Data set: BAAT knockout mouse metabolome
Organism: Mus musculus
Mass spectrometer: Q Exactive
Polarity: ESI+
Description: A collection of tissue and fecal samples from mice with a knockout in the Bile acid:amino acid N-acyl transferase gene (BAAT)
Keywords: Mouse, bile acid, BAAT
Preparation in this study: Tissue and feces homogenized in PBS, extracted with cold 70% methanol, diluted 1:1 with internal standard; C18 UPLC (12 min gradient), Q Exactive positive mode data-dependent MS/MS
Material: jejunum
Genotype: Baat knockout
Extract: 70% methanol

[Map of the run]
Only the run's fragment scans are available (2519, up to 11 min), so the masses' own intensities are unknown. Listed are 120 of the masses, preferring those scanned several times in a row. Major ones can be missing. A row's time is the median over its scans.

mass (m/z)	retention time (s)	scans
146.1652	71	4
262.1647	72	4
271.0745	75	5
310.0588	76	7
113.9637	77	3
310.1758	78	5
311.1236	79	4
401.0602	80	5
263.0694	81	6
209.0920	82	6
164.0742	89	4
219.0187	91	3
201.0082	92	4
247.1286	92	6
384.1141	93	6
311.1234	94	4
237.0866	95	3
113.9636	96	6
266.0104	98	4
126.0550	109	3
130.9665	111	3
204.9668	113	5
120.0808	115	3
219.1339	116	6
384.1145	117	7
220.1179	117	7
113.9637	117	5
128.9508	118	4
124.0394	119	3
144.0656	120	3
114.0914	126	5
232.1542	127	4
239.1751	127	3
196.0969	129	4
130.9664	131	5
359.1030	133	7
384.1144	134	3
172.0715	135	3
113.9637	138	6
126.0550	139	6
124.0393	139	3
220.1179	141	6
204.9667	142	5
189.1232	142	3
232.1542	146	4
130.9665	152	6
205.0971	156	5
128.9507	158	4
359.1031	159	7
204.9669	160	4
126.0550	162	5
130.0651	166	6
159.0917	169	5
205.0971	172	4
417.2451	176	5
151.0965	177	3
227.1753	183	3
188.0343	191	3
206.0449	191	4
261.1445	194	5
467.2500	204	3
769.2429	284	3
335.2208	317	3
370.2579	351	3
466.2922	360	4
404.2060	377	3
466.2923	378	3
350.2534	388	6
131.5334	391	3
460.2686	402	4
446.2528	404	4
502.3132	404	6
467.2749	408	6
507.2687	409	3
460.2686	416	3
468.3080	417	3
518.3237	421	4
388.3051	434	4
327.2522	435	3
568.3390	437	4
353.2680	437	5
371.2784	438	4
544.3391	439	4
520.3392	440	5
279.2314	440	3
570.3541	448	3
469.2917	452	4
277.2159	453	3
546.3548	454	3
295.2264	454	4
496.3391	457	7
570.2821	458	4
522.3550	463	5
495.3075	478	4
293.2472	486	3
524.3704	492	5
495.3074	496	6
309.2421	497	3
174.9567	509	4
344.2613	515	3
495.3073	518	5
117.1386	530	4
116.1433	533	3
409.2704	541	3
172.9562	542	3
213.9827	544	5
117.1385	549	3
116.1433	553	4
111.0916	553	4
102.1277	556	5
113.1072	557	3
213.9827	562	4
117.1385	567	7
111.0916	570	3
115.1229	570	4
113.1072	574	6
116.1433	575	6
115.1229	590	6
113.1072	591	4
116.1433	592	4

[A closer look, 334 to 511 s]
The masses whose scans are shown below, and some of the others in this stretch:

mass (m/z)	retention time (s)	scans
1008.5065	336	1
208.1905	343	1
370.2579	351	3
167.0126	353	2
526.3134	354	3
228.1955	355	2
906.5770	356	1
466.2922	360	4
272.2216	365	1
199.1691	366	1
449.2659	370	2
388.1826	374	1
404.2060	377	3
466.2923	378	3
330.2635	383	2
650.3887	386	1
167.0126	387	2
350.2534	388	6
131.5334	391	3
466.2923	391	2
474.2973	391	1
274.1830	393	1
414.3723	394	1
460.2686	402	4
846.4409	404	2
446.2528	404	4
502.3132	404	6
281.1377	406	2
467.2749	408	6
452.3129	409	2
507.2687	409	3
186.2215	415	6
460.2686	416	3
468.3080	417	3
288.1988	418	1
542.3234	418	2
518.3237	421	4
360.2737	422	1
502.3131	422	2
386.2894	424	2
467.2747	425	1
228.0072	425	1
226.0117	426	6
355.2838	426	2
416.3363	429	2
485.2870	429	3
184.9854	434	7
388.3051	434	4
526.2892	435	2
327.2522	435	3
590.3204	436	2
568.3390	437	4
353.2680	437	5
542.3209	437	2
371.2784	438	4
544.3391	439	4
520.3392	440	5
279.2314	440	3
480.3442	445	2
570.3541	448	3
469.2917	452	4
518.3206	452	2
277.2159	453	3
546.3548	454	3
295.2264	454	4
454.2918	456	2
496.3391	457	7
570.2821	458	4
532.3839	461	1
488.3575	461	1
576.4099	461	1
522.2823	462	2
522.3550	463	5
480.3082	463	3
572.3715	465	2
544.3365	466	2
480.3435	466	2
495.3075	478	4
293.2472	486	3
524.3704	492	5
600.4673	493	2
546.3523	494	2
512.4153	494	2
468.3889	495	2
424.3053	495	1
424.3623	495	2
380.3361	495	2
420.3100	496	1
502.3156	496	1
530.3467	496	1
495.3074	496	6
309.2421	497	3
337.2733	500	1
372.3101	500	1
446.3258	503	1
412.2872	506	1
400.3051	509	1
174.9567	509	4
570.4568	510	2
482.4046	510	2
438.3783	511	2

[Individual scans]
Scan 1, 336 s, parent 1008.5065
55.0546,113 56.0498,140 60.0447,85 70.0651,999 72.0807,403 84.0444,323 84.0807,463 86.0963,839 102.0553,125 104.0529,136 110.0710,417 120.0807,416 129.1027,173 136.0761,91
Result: Low-mass fragments fit 136.0761 C8H10NO+, 129.1027 C6H13N2O+, 120.0807 C8H10N+, 110.0710 C5H8N3+, 102.0553 C4H8NO2+, 86.0963 C5H12N+, 84.0807 C5H10N+, 84.0444 C4H6NO+, 72.0807 C4H10N+, 70.0651 C4H8N+, 60.0447 C2H6NO+, 56.0498 C3H6N+, 55.0546 C4H7+.

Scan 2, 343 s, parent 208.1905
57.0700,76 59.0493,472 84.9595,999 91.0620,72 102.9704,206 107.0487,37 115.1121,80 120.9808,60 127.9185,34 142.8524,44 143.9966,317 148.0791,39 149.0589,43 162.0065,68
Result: Ion C10H26NO3+, likely [M+NH4]+ of C10H22O3; structure open. Some main peaks are unassigned, so the spectrum may be mixed.

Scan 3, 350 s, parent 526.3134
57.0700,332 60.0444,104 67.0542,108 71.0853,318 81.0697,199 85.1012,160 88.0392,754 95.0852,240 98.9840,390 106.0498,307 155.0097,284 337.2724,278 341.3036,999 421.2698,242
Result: A weak lead: LPS 18:0, C24H48NO9P, [M+H]+. Estimated probability 0.68.
Annotated peaks:
- m/z 57.0700 C4H9+
- m/z 60.0444 C2H6NO+
- m/z 67.0542 C5H7+
- m/z 71.0853 C5H11+
- m/z 81.0697 C6H9+
- m/z 85.1012 C6H13+
- m/z 88.0392 C3H6NO2+
- m/z 95.0852 C7H11+
- m/z 98.9840 H4O4P+
- m/z 106.0498 C3H8NO3+
- m/z 155.0097 C3H8O5P+
- m/z 337.2724 C21H37O3+
- m/z 341.3036 C21H41O3+
- m/z 421.2698 C21H42O6P+

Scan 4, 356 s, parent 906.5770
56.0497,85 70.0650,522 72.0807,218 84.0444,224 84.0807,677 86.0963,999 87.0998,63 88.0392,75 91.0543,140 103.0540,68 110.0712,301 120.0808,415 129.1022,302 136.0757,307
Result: Low-mass fragments fit 136.0757 C8H10NO+, 129.1022 C6H13N2O+, 120.0808 C8H10N+, 110.0712 C5H8N3+, 103.0540 C8H7+, 91.0543 C7H7+, 88.0392 C3H6NO2+, 86.0963 C5H12N+, 84.0807 C5H10N+, 84.0444 C4H6NO+, 72.0807 C4H10N+, 70.0650 C4H8N+, 56.0497 C3H6N+.

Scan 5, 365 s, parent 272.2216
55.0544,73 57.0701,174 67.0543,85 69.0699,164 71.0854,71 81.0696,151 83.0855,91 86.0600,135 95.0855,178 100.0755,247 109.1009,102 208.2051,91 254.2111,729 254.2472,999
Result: Ion C15H30NO3+, likely [M+H]+ of C15H29NO3; structure open. Estimated probability 0.72.
Annotated peaks:
- m/z 55.0544 C4H7+
- m/z 57.0701 C4H9+
- m/z 67.0543 C5H7+
- m/z 69.0699 C5H9+
- m/z 71.0854 C5H11+
- m/z 81.0696 C6H9+
- m/z 83.0855 C6H11+
- m/z 86.0600 C4H8NO+
- m/z 95.0855 C7H11+
- m/z 100.0755 C5H10NO+
- m/z 109.1009 C8H13+
- m/z 208.2051 C14H26N+
- m/z 254.2111 C15H28NO2+

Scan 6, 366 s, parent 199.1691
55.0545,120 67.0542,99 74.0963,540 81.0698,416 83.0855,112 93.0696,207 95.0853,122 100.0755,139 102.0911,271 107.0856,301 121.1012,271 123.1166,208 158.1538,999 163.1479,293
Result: Ion C12H23O2+, likely [M+H]+ of C12H22O2; structure open. Estimated probability 0.88.
Annotated peaks:
- m/z 55.0545 C4H7+
- m/z 67.0542 C5H7+
- m/z 81.0698 C6H9+
- m/z 83.0855 C6H11+
- m/z 93.0696 C7H9+
- m/z 95.0853 C7H11+
- m/z 107.0856 C8H11+
- m/z 121.1012 C9H13+
- m/z 123.1166 C9H15+
- m/z 163.1479 C12H19+

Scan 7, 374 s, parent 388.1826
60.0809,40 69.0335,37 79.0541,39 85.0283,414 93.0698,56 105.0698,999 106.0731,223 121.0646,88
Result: Ion C22H27O6+, likely [M+H]+ of C22H26O6; structure open. What was isolated is the M+1 isotope of that ion. Estimated probability 0.74.

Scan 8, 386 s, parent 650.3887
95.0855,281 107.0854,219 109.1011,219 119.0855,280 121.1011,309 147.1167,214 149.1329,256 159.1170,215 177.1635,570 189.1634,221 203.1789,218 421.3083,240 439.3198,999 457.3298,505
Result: Ion C35H56NO10+, likely [M+NH4]+ of C35H52O10; structure open. Estimated probability 0.89.
Annotated peaks:
- m/z 95.0855 C7H11+
- m/z 107.0854 C8H11+
- m/z 109.1011 C8H13+
- m/z 119.0855 C9H11+
- m/z 121.1011 C9H13+
- m/z 147.1167 C11H15+
- m/z 149.1329 C11H17+
- m/z 159.1170 C12H15+
- m/z 177.1635 C13H21+
- m/z 189.1634 C14H21+
- m/z 203.1789 C15H23+
- m/z 421.3083 C29H41O2+
- m/z 439.3198 C29H43O3+
- m/z 457.3298 C29H45O4+

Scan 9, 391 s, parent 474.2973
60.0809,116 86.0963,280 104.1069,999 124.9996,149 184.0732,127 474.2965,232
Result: Ion formula probably C24H45NO6P+. Estimated probability 0.74. Class: Glycerophospholipids.
Annotated peaks:
- m/z 60.0809 C3H10N+
- m/z 86.0963 C5H12N+
- m/z 104.1069 C5H14NO+
- m/z 124.9996 C2H6O4P+
- m/z 184.0732 C5H15NO4P+
- m/z 474.2965 precursor

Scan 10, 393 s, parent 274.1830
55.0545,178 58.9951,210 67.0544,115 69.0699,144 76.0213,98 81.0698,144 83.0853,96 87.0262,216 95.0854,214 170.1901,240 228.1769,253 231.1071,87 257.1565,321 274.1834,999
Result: [M+H]+ of C14H27NO2S; a weak lead is 2-decyl-1,3-thiazolidine-4-carboxylic acid, CCCCCCCCCCC1NC(C(=O)O)CS1 or something close to it. Estimated probability 0.57.
Annotated peaks:
- m/z 55.0545 C4H7+
- m/z 58.9951 C2H3S+
- m/z 67.0544 C5H7+
- m/z 69.0699 C5H9+
- m/z 76.0213 C2H6NS+
- m/z 81.0698 C6H9+
- m/z 83.0853 C6H11+
- m/z 87.0262 C4H7S+
- m/z 95.0854 C7H11+
- m/z 170.1901 C11H24N+
- m/z 228.1769 C13H26NS+
- m/z 257.1565 C14H25O2S+
- m/z 274.1834 precursor

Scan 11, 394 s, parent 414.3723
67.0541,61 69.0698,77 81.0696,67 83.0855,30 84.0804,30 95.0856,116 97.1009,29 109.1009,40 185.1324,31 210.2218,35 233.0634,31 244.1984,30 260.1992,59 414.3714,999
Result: Ion formula probably C28H48NO+. Estimated probability 0.82.
Annotated peaks:
- m/z 67.0541 C5H7+
- m/z 69.0698 C5H9+
- m/z 81.0696 C6H9+
- m/z 83.0855 C6H11+
- m/z 84.0804 C5H10N+
- m/z 95.0856 C7H11+
- m/z 97.1009 C7H13+
- m/z 109.1009 C8H13+
- m/z 185.1324 C14H17+
- m/z 210.2218 C14H28N+
- m/z 414.3714 precursor
Candidates for C28H47NO [M+H]+, with the chance of each:
- CC(C)CCCC(C)C1CCC2C3C(C)C=C4N(C)C(=O)CCC4(C)C3CCC12C 5%
- CC(C)CCCC(C)C1CCC2C3CCC4=CC(=[N+](C)[O-])CCC4(C)C3CCC12C 5%
- CCC1C=C2NC(=O)CCC2(C)C2CCC3(C)C(C(C)CCCC(C)C)CCC3C12 3%
- other 87%

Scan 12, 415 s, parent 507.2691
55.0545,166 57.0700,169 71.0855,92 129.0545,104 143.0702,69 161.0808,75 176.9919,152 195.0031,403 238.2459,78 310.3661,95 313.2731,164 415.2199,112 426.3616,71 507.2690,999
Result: Likely the lipid LPG 16:0 (C22H45O9P, [M+Na]+). This scan alone may not settle the call. Estimated probability 0.80.
Annotated peaks:
- m/z 55.0545 C4H7+
- m/z 57.0700 C4H9+
- m/z 71.0855 C5H11+
- m/z 129.0545 C6H9O3+
- m/z 143.0702 C7H11O3+
- m/z 161.0808 C7H13O4+
- m/z 176.9919 C3H7NaO5P+
- m/z 195.0031 C3H9NaO6P+
- m/z 313.2731 C19H37O3+
- m/z 415.2199 C19H37NaO6P+
- m/z 507.2690 precursor

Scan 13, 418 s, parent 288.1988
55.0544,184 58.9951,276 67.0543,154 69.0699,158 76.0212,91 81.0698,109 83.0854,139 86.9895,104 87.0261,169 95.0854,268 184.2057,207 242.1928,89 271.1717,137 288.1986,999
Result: [M+H]+ of C15H29NO2S; a weak lead is 2-undecyl-1,3-thiazolidine-4-carboxylic Acid, CCCCCCCCCCCC1NC(C(=O)O)CS1 or something close to it. Estimated probability 0.54. Class: Carboxylic acids and derivatives.
Annotated peaks:
- m/z 55.0544 C4H7+
- m/z 58.9951 C2H3S+
- m/z 67.0543 C5H7+
- m/z 69.0699 C5H9+
- m/z 76.0212 C2H6NS+
- m/z 81.0698 C6H9+
- m/z 83.0854 C6H11+
- m/z 86.9895 C3H3OS+
- m/z 87.0261 C4H7S+
- m/z 95.0854 C7H11+
- m/z 184.2057 C12H26N+
- m/z 242.1928 C14H28NS+
- m/z 271.1717 C15H27O2S+
- m/z 288.1986 precursor

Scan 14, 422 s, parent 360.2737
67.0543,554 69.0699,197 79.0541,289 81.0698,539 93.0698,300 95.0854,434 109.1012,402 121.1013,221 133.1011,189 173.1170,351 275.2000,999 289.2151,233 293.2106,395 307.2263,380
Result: A weak lead: FA 18:2;O3 methyl ester, C19H34O5, [M+NH4]+. Estimated probability 0.58.
Annotated peaks:
- m/z 67.0543 C5H7+
- m/z 69.0699 C5H9+
- m/z 79.0541 C6H7+
- m/z 81.0698 C6H9+
- m/z 93.0698 C7H9+
- m/z 95.0854 C7H11+
- m/z 109.1012 C8H13+
- m/z 121.1013 C9H13+
- m/z 133.1011 C10H13+
- m/z 173.1170 C9H17O3+
- m/z 275.2000 C18H27O2+
- m/z 289.2151 C19H29O2+
- m/z 293.2106 C18H29O3+
- m/z 307.2263 C19H31O3+

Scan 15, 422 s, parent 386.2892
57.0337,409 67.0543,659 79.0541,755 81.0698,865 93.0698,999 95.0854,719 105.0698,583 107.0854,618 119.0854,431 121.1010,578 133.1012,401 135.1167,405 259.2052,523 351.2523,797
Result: A weak lead: MG 18:3;O, C21H36O5, [M+NH4]+. Estimated probability 0.56.
Annotated peaks:
- m/z 57.0337 C3H5O+
- m/z 67.0543 C5H7+
- m/z 79.0541 C6H7+
- m/z 81.0698 C6H9+
- m/z 93.0698 C7H9+
- m/z 95.0854 C7H11+
- m/z 105.0698 C8H9+
- m/z 107.0854 C8H11+
- m/z 119.0854 C9H11+
- m/z 121.1010 C9H13+
- m/z 133.1012 C10H13+
- m/z 135.1167 C10H15+
- m/z 259.2052 C18H27O+
- m/z 351.2523 C21H35O4+

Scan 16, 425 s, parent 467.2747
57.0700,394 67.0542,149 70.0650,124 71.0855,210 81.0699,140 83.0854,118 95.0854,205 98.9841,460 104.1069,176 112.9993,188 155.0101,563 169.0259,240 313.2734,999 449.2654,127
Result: Mass differences fit H2O to 449.2654. Low-mass fragments fit 104.1069 C5H14NO+, 95.0854 C7H11+, 83.0854 C6H11+, 81.0699 C6H9+, 71.0855 C5H11+, 70.0650 C4H8N+, 67.0542 C5H7+, 57.0700 C4H9+.

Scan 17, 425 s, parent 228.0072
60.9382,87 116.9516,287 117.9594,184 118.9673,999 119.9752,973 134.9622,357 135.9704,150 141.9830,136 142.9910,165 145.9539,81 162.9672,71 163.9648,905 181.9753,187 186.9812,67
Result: Likely inorganic or metal-containing ion. Estimated probability 0.80.

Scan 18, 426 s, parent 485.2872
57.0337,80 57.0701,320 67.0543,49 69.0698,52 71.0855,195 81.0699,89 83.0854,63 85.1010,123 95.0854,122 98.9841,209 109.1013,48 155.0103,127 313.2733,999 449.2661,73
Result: A weak lead: LPG 16:0, C22H45O9P, [M+H]+. Estimated probability 0.67.
Annotated peaks:
- m/z 57.0337 C3H5O+
- m/z 57.0701 C4H9+
- m/z 67.0543 C5H7+
- m/z 69.0698 C5H9+
- m/z 71.0855 C5H11+
- m/z 81.0699 C6H9+
- m/z 83.0854 C6H11+
- m/z 85.1010 C6H13+
- m/z 95.0854 C7H11+
- m/z 98.9841 H4O4P+
- m/z 109.1013 C8H13+
- m/z 155.0103 C3H8O5P+
- m/z 313.2733 C19H37O3+
- m/z 449.2661 C22H42O7P+

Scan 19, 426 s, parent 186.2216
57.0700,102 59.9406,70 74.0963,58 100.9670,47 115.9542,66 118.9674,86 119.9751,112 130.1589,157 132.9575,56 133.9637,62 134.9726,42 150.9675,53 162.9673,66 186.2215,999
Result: The ion is C12H28N+.

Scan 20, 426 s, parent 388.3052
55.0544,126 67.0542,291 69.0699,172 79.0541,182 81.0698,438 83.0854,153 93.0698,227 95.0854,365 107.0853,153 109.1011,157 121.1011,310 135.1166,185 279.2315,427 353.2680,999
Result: A weak lead: MG 18:2;O, C21H38O5, [M+NH4]+. Estimated probability 0.87.
Annotated peaks:
- m/z 55.0544 C4H7+
- m/z 67.0542 C5H7+
- m/z 69.0699 C5H9+
- m/z 79.0541 C6H7+
- m/z 81.0698 C6H9+
- m/z 83.0854 C6H11+
- m/z 93.0698 C7H9+
- m/z 95.0854 C7H11+
- m/z 107.0853 C8H11+
- m/z 109.1011 C8H13+
- m/z 121.1011 C9H13+
- m/z 135.1166 C10H15+
- m/z 279.2315 C18H31O2+
- m/z 353.2680 C21H37O4+

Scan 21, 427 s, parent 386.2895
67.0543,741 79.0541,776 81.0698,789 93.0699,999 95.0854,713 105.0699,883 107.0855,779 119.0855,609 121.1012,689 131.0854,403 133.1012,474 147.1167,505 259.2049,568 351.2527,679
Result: A weak lead: MG 18:3;O, C21H36O5, [M+NH4]+. Estimated probability 0.56.
Annotated peaks:
- m/z 67.0543 C5H7+
- m/z 79.0541 C6H7+
- m/z 81.0698 C6H9+
- m/z 93.0699 C7H9+
- m/z 95.0854 C7H11+
- m/z 105.0699 C8H9+
- m/z 107.0855 C8H11+
- m/z 119.0855 C9H11+
- m/z 121.1012 C9H13+
- m/z 131.0854 C10H11+
- m/z 133.1012 C10H13+
- m/z 147.1167 C11H15+
- m/z 259.2049 C18H27O+
- m/z 351.2527 C21H35O4+

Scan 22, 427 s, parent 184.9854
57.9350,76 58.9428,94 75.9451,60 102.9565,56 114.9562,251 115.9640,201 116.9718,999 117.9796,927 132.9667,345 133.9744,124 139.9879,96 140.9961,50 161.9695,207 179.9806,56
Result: Likely inorganic or metal-containing ion. Estimated probability 0.80.

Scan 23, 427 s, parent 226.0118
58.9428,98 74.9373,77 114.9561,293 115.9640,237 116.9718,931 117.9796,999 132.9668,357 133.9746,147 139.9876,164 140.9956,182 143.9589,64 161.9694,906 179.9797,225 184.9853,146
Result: Likely inorganic or metal-containing ion. Estimated probability 0.80.

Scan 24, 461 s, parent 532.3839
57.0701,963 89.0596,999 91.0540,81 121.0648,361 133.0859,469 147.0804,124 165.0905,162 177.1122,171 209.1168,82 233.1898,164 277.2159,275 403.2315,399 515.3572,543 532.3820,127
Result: [M+NH4]+ of C28H50O8, probably CC(C)(C)CC(C)(C)c1ccc(OCCOCCOCCOCCOCCOCCOCCO)cc1. Estimated probability 0.75. Class: Benzene and substituted derivatives.
Annotated peaks:
- m/z 57.0701 C4H9+
- m/z 91.0540 C7H7+
- m/z 121.0648 C8H9O+
- m/z 147.0804 C10H11O+
- m/z 165.0905 C10H13O2+
- m/z 209.1168 C12H17O3+
- m/z 233.1898 C16H25O+
- m/z 277.2159 C18H29O2+
- m/z 403.2315 C20H35O8+
- m/z 515.3572 C28H51O8+
- m/z 532.3820 precursor
Candidates for C28H50O8 [M+NH4]+, with the chance of each:
- CC(C)(C)CC(C)(C)c1ccc(OCCOCCOCCOCCOCCOCCOCCO)cc1 75%
- other 25%

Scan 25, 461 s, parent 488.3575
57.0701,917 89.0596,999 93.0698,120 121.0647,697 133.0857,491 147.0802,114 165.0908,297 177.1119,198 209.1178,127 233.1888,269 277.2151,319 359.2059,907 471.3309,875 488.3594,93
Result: [M+NH4]+ of C26H46O7, probably CC(C)(C)CC(C)(C)c1ccc(OCCOCCOCCOCCOCCOCCO)cc1. Estimated probability 0.78.
Annotated peaks:
- m/z 57.0701 C4H9+
- m/z 93.0698 C7H9+
- m/z 121.0647 C8H9O+
- m/z 147.0802 C10H11O+
- m/z 165.0908 C10H13O2+
- m/z 209.1178 C12H17O3+
- m/z 233.1888 C16H25O+
- m/z 359.2059 C18H31O7+
- m/z 471.3309 C26H47O7+
- m/z 488.3594 precursor
Candidates for C26H46O7 [M+NH4]+, with the chance of each:
- CC(C)(C)CC(C)(C)c1ccc(OCCOCCOCCOCCOCCOCCO)cc1 78%
- other 22%

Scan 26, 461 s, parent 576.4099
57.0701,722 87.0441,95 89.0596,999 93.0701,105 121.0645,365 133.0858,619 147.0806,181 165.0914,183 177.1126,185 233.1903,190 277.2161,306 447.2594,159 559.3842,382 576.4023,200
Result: [M+NH4]+ of C30H54O9; best candidate, uncertain: Anapoe-X-114, CC(C)(C)CC(C)(C)c1ccc(OCCOCCOCCOCCOCCOCCOCCOCCO)cc1. Estimated probability 0.54.
Annotated peaks:
- m/z 57.0701 C4H9+
- m/z 87.0441 C4H7O2+
- m/z 89.0596 C4H9O2+
- m/z 93.0701 C7H9+
- m/z 121.0645 C8H9O+
- m/z 133.0858 C6H13O3+
- m/z 147.0806 C10H11O+
- m/z 165.0914 C10H13O2+
- m/z 177.1126 C8H17O4+
- m/z 233.1903 C16H25O+
- m/z 277.2161 C18H29O2+
- m/z 447.2594 C22H39O9+
- m/z 559.3842 C30H55O9+
Candidates for C30H54O9 [M+NH4]+, with the chance of each:
- Anapoe-X-114, CC(C)(C)CC(C)(C)c1ccc(OCCOCCOCCOCCOCCOCCOCCOCCO)cc1 54%
- CCCCCCCCc1ccc(OCCOCCOCCOCCOCCOCCOCCOCCO)cc1 11%
- other 35%

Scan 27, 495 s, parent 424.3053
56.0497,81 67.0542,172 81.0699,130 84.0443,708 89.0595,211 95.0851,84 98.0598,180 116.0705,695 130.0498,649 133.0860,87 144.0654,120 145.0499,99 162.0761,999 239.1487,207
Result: The ion is C24H42NO5+. Estimated probability 1.00.
Annotated peaks:
- m/z 56.0497 C3H6N+
- m/z 67.0542 C5H7+
- m/z 81.0699 C6H9+
- m/z 84.0443 C4H6NO+
- m/z 95.0851 C7H11+
- m/z 98.0598 C5H8NO+
- m/z 116.0705 C5H10NO2+
- m/z 130.0498 C5H8NO3+
- m/z 144.0654 C6H10NO3+
- m/z 145.0499 C6H9O4+
- m/z 162.0761 C6H12NO4+

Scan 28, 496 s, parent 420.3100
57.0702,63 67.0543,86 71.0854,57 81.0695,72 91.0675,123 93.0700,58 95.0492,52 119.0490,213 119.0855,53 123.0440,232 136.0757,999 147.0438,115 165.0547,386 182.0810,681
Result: C25H41NO4, seen as [M+H]+. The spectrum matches Tyr-C16:0, CCCCCCCCCCCCCCCC(=O)NC(Cc1ccc(O)cc1)C(=O)O (MSI level 2). Chain isomers are possible. (Organic acids and derivatives > Carboxylic acids and derivatives).
Annotated peaks:
- m/z 57.0702 C4H9+
- m/z 67.0543 C5H7+
- m/z 71.0854 C5H11+
- m/z 81.0695 C6H9+
- m/z 95.0492 C6H7O+
- m/z 119.0490 C8H7O+
- m/z 119.0855 C9H11+
- m/z 123.0440 C7H7O2+
- m/z 136.0757 C8H10NO+
- m/z 147.0438 C9H7O2+
- m/z 165.0547 C9H9O3+
- m/z 182.0810 C9H12NO3+

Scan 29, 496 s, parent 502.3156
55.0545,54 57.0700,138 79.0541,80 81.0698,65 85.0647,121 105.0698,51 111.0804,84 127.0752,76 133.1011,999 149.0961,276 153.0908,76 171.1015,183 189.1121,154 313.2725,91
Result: [M+NH4]+ of C29H40O6, probably CCCc1ccc(C2OC(C(O)CO)C3OC(c4ccc(CCC)cc4)OC(CCC)C3O2)cc1. Estimated probability 0.80.
Annotated peaks:
- m/z 55.0545 C4H7+
- m/z 57.0700 C4H9+
- m/z 79.0541 C6H7+
- m/z 81.0698 C6H9+
- m/z 85.0647 C5H9O+
- m/z 105.0698 C8H9+
- m/z 111.0804 C7H11O+
- m/z 127.0752 C7H11O2+
- m/z 133.1011 C10H13+
- m/z 149.0961 C10H13O+
- m/z 153.0908 C9H13O2+
- m/z 171.1015 C9H15O3+
- m/z 189.1121 C9H17O4+
- m/z 313.2725 C19H37O3+
Candidates for C29H40O6 [M+NH4]+, with the chance of each:
- CCCc1ccc(C2OC(C(O)CO)C3OC(c4ccc(CCC)cc4)OC(CCC)C3O2)cc1 80%
- other 20%

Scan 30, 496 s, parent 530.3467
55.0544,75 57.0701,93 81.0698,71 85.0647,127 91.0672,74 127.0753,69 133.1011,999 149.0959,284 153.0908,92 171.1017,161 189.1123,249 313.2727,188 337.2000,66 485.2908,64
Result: Ion C31H48NO6+, likely [M+NH4]+ of C31H44O6; structure open. Estimated probability 0.88. Class: Benzene and substituted derivatives.
Annotated peaks:
- m/z 55.0544 C4H7+
- m/z 57.0701 C4H9+
- m/z 81.0698 C6H9+
- m/z 85.0647 C5H9O+
- m/z 127.0753 C7H11O2+
- m/z 133.1011 C10H13+
- m/z 149.0959 C10H13O+
- m/z 153.0908 C9H13O2+
- m/z 171.1017 C9H15O3+
- m/z 189.1123 C9H17O4+
- m/z 313.2727 C19H37O3+
- m/z 337.2000 C19H29O5+
- m/z 485.2908 C29H41O6+

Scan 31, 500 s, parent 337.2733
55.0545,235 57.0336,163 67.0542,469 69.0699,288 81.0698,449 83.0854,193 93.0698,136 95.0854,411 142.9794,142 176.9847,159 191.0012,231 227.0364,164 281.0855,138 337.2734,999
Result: The ion is C21H37O3+. May be an in-source fragment. Estimated probability 1.00.
Annotated peaks:
- m/z 55.0545 C4H7+
- m/z 57.0336 C3H5O+
- m/z 67.0542 C5H7+
- m/z 69.0699 C5H9+
- m/z 81.0698 C6H9+
- m/z 83.0854 C6H11+
- m/z 93.0698 C7H9+
- m/z 95.0854 C7H11+
- m/z 337.2734 precursor

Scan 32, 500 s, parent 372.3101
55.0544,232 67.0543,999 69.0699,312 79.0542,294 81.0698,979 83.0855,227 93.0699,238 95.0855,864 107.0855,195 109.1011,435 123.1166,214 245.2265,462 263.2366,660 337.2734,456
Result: A weak lead: MG 18:2, C21H38O4, [M+NH4]+. Estimated probability 0.51.
Annotated peaks:
- m/z 55.0544 C4H7+
- m/z 67.0543 C5H7+
- m/z 69.0699 C5H9+
- m/z 79.0542 C6H7+
- m/z 81.0698 C6H9+
- m/z 83.0855 C6H11+
- m/z 93.0699 C7H9+
- m/z 95.0855 C7H11+
- m/z 107.0855 C8H11+
- m/z 109.1011 C8H13+
- m/z 123.1166 C9H15+
- m/z 245.2265 C18H29+
- m/z 263.2366 C18H31O+
- m/z 337.2734 C21H37O3+

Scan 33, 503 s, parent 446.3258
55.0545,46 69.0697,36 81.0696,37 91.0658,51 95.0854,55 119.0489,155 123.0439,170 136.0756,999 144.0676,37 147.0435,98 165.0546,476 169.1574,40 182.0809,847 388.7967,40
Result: The ion is C27H44NO4+. Estimated probability 1.00. Class: Carboxylic acids and derivatives.
Annotated peaks:
- m/z 55.0545 C4H7+
- m/z 95.0854 C7H11+
- m/z 119.0489 C8H7O+
- m/z 123.0439 C7H7O2+
- m/z 136.0756 C8H10NO+
- m/z 147.0435 C9H7O2+
- m/z 165.0546 C9H9O3+
- m/z 182.0809 C9H12NO3+

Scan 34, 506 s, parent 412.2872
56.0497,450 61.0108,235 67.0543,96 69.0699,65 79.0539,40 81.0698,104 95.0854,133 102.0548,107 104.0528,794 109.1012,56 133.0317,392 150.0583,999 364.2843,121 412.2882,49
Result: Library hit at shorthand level: FA 18:2 amide of methionine | C23H41NO3S | [M+H]+. Belongs to N-acyl amide.
Annotated peaks:
- m/z 56.0497 C3H6N+
- m/z 61.0108 C2H5S+
- m/z 67.0543 C5H7+
- m/z 69.0699 C5H9+
- m/z 79.0539 C6H7+
- m/z 81.0698 C6H9+
- m/z 95.0854 C7H11+
- m/z 102.0548 C4H8NO2+
- m/z 104.0528 C4H10NS+
- m/z 109.1012 C8H13+
- m/z 133.0317 C5H9O2S+
- m/z 150.0583 C5H12NO2S+
- m/z 364.2843 C22H38NO3+
- m/z 412.2882 precursor

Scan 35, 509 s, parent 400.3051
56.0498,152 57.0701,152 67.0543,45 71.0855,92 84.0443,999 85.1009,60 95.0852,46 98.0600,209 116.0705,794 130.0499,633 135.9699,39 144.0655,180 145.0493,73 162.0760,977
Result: Ion C22H42NO5+, likely [M+H]+ of C22H41NO5; structure open. Estimated probability 0.99. Class: Carboxylic acids and derivatives.
Annotated peaks:
- m/z 56.0498 C3H6N+
- m/z 57.0701 C4H9+
- m/z 67.0543 C5H7+
- m/z 71.0855 C5H11+
- m/z 84.0443 C4H6NO+
- m/z 85.1009 C6H13+
- m/z 95.0852 C7H11+
- m/z 98.0600 C5H8NO+
- m/z 116.0705 C5H10NO2+
- m/z 130.0499 C5H8NO3+
- m/z 144.0655 C6H10NO3+
- m/z 145.0493 C6H9O4+
- m/z 162.0760 C6H12NO4+
Candidates for C22H41NO5 [M+H]+, with the chance of each:
- 2-(hexadecanoylamino)-5-methoxy-5-oxopentanoic acid, CCCCCCCCCCCCCCCC(=O)NC(CCC(=O)OC)C(=O)O 13%
- aminoadipic acid-C16:0, CCCCCCCCCCCCCCCC(=O)NC(CCCC(=O)O)C(=O)O (in silico) 3%
- other 84%

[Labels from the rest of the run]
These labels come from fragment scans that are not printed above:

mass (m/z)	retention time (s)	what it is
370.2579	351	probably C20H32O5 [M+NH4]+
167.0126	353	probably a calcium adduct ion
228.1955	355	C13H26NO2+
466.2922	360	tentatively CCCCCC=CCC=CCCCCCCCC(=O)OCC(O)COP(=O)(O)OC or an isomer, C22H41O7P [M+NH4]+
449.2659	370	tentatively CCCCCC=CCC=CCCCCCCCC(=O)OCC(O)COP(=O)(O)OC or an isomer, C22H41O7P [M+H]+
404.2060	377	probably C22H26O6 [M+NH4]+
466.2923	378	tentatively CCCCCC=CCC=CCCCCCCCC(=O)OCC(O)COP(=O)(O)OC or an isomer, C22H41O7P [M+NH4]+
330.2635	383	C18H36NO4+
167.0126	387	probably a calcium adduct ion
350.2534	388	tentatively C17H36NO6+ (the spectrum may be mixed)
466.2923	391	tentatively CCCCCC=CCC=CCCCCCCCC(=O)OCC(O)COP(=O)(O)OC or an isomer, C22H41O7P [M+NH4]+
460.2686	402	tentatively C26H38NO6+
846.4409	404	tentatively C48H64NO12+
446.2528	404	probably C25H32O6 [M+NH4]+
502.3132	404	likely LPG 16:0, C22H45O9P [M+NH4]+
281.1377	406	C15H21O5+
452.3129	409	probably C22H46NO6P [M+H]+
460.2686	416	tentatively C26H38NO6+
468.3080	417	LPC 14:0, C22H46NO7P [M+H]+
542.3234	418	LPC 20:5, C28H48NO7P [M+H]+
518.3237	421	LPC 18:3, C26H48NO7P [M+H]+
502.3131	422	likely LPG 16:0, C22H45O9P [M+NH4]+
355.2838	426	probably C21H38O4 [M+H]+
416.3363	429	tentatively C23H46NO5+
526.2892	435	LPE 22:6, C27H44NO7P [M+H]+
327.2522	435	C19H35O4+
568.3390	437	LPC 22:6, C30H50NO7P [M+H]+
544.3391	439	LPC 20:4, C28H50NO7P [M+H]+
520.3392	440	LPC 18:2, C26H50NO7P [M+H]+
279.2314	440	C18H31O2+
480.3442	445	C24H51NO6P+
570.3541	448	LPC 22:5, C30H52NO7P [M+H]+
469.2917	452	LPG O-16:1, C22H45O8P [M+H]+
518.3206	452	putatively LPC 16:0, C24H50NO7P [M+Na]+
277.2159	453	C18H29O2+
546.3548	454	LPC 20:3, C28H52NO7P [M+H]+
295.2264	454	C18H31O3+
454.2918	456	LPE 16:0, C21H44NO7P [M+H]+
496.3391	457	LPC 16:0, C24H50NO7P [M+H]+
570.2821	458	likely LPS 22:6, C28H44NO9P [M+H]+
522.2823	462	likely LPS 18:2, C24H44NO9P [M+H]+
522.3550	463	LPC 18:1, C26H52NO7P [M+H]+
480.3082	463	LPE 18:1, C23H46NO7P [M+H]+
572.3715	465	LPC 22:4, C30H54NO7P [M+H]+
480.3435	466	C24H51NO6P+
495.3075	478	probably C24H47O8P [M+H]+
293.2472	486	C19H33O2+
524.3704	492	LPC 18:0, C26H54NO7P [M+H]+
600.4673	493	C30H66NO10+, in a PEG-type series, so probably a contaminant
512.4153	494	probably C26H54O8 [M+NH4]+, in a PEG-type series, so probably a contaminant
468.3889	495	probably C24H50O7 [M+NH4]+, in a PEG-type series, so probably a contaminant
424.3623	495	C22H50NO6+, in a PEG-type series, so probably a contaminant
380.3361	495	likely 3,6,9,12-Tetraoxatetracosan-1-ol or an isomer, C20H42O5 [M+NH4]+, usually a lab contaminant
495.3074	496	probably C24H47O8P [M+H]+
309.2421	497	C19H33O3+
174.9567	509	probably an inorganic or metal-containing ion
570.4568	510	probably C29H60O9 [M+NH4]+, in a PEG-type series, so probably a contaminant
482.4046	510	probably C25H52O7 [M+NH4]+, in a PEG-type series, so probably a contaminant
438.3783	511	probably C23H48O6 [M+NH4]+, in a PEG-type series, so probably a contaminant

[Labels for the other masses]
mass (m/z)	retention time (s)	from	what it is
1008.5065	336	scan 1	unknown
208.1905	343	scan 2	probably C10H22O3 [M+NH4]+ (the spectrum may be mixed)
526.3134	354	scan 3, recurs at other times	tentatively LPS 18:0, C24H48NO9P [M+H]+ (perhaps background, or a peak's tail)
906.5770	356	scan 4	unknown
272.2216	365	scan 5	probably C15H29NO3 [M+H]+
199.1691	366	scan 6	probably C12H22O2 [M+H]+
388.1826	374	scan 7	perhaps an isotope peak of C22H27O6+
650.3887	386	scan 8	probably C35H52O10 [M+NH4]+
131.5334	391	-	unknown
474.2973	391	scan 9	tentatively C24H45NO6P+
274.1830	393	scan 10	tentatively 2-decyl-1,3-thiazolidine-4-carboxylic acid or an isomer, C14H27NO2S [M+H]+
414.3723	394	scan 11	tentatively C28H48NO+
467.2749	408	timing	probably [M+H-H2O]+ of the molecule that gives 502.3132 (likely LPG 16:0)
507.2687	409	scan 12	likely LPG 16:0, C22H45O9P [M+Na]+
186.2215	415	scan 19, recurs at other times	probably C12H28N+ (perhaps background, or a peak's tail)
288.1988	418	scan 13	tentatively 2-undecyl-1,3-thiazolidine-4-carboxylic Acid or an isomer, C15H29NO2S [M+H]+
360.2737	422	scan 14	tentatively FA 18:2;O3 methyl ester, C19H34O5 [M+NH4]+
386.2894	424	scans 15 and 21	tentatively MG 18:3;O, C21H36O5 [M+NH4]+
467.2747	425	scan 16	unknown
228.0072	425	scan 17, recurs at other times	probably an inorganic or metal-containing ion (perhaps background, or a peak's tail)
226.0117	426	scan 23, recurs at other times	probably an inorganic or metal-containing ion (perhaps background, or a peak's tail)
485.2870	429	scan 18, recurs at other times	tentatively LPG 16:0, C22H45O9P [M+H]+ (perhaps background, or a peak's tail)
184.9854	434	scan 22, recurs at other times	probably an inorganic or metal-containing ion (perhaps background, or a peak's tail)
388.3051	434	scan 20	tentatively MG 18:2;O, C21H38O5 [M+NH4]+
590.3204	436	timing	probably [M+Na]+ of the molecule that gives 568.3390 (LPC 22:6)
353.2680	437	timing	probably [M+H-H2O]+ of the molecule that gives 388.3051 (tentatively MG 18:2;O)
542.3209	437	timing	probably [M+Na]+ of the molecule that gives 520.3392 (LPC 18:2)
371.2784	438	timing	probably [M+H]+ of the molecule that gives 388.3051 (tentatively MG 18:2;O)
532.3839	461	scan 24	likely CC(C)(C)CC(C)(C)c1ccc(OCCOCCOCCOCCOCCOCCOCCO)cc1, C28H50O8 [M+NH4]+, usually a lab contaminant
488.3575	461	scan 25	likely CC(C)(C)CC(C)(C)c1ccc(OCCOCCOCCOCCOCCOCCO)cc1, C26H46O7 [M+NH4]+, usually a lab contaminant
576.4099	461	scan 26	tentatively Anapoe-X-114, C30H54O9 [M+NH4]+, usually a lab contaminant
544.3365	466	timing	probably [M+Na]+ of the molecule that gives 522.3550 (LPC 18:1)
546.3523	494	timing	probably [M+Na]+ of the molecule that gives 524.3704 (LPC 18:0)
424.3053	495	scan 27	C24H42NO5+
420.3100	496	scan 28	putatively Tyr-C16:0 or an isomer, C25H41NO4 [M+H]+
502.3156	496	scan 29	likely CCCc1ccc(C2OC(C(O)CO)C3OC(c4ccc(CCC)cc4)OC(CCC)C3O2)cc1, C29H40O6 [M+NH4]+
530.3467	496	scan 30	probably C31H44O6 [M+NH4]+
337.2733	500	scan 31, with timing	probably [M+H-H2O]+ of the molecule that gives 372.3101 (tentatively MG 18:2)
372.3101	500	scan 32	tentatively MG 18:2, C21H38O4 [M+NH4]+
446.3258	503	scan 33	C27H44NO4+
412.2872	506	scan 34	putatively FA 18:2 amide of methionine, C23H41NO3S [M+H]+
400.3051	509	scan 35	probably C22H41NO5 [M+H]+

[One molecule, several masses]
- At 404 s, 2 masses probably come from one molecule, likely LPG 16:0 (C22H45O9P): 502.3132 [M+NH4]+ and 467.2749 [M+H-H2O]+.
- At 434 s, 3 masses probably come from one molecule, tentatively MG 18:2;O (C21H38O5): 388.3051 [M+NH4]+, 371.2784 [M+H]+ and 353.2680 [M+H-H2O]+.
- At 437 s, 2 masses probably come from one molecule, LPC 22:6 (C30H50NO7P): 568.3390 [M+H]+ and 590.3204 [M+Na]+.
- At 440 s, 2 masses probably come from one molecule, LPC 18:2 (C26H50NO7P): 520.3392 [M+H]+ and 542.3209 [M+Na]+.
- At 463 s, 2 masses probably come from one molecule, LPC 18:1 (C26H52NO7P): 522.3550 [M+H]+ and 544.3365 [M+Na]+.
- At 492 s, 2 masses probably come from one molecule, LPC 18:0 (C26H54NO7P): 524.3704 [M+H]+ and 546.3523 [M+Na]+.
- At 500 s, 2 masses probably come from one molecule, tentatively MG 18:2 (C21H38O4): 372.3101 [M+NH4]+ and 337.2733 [M+H-H2O]+.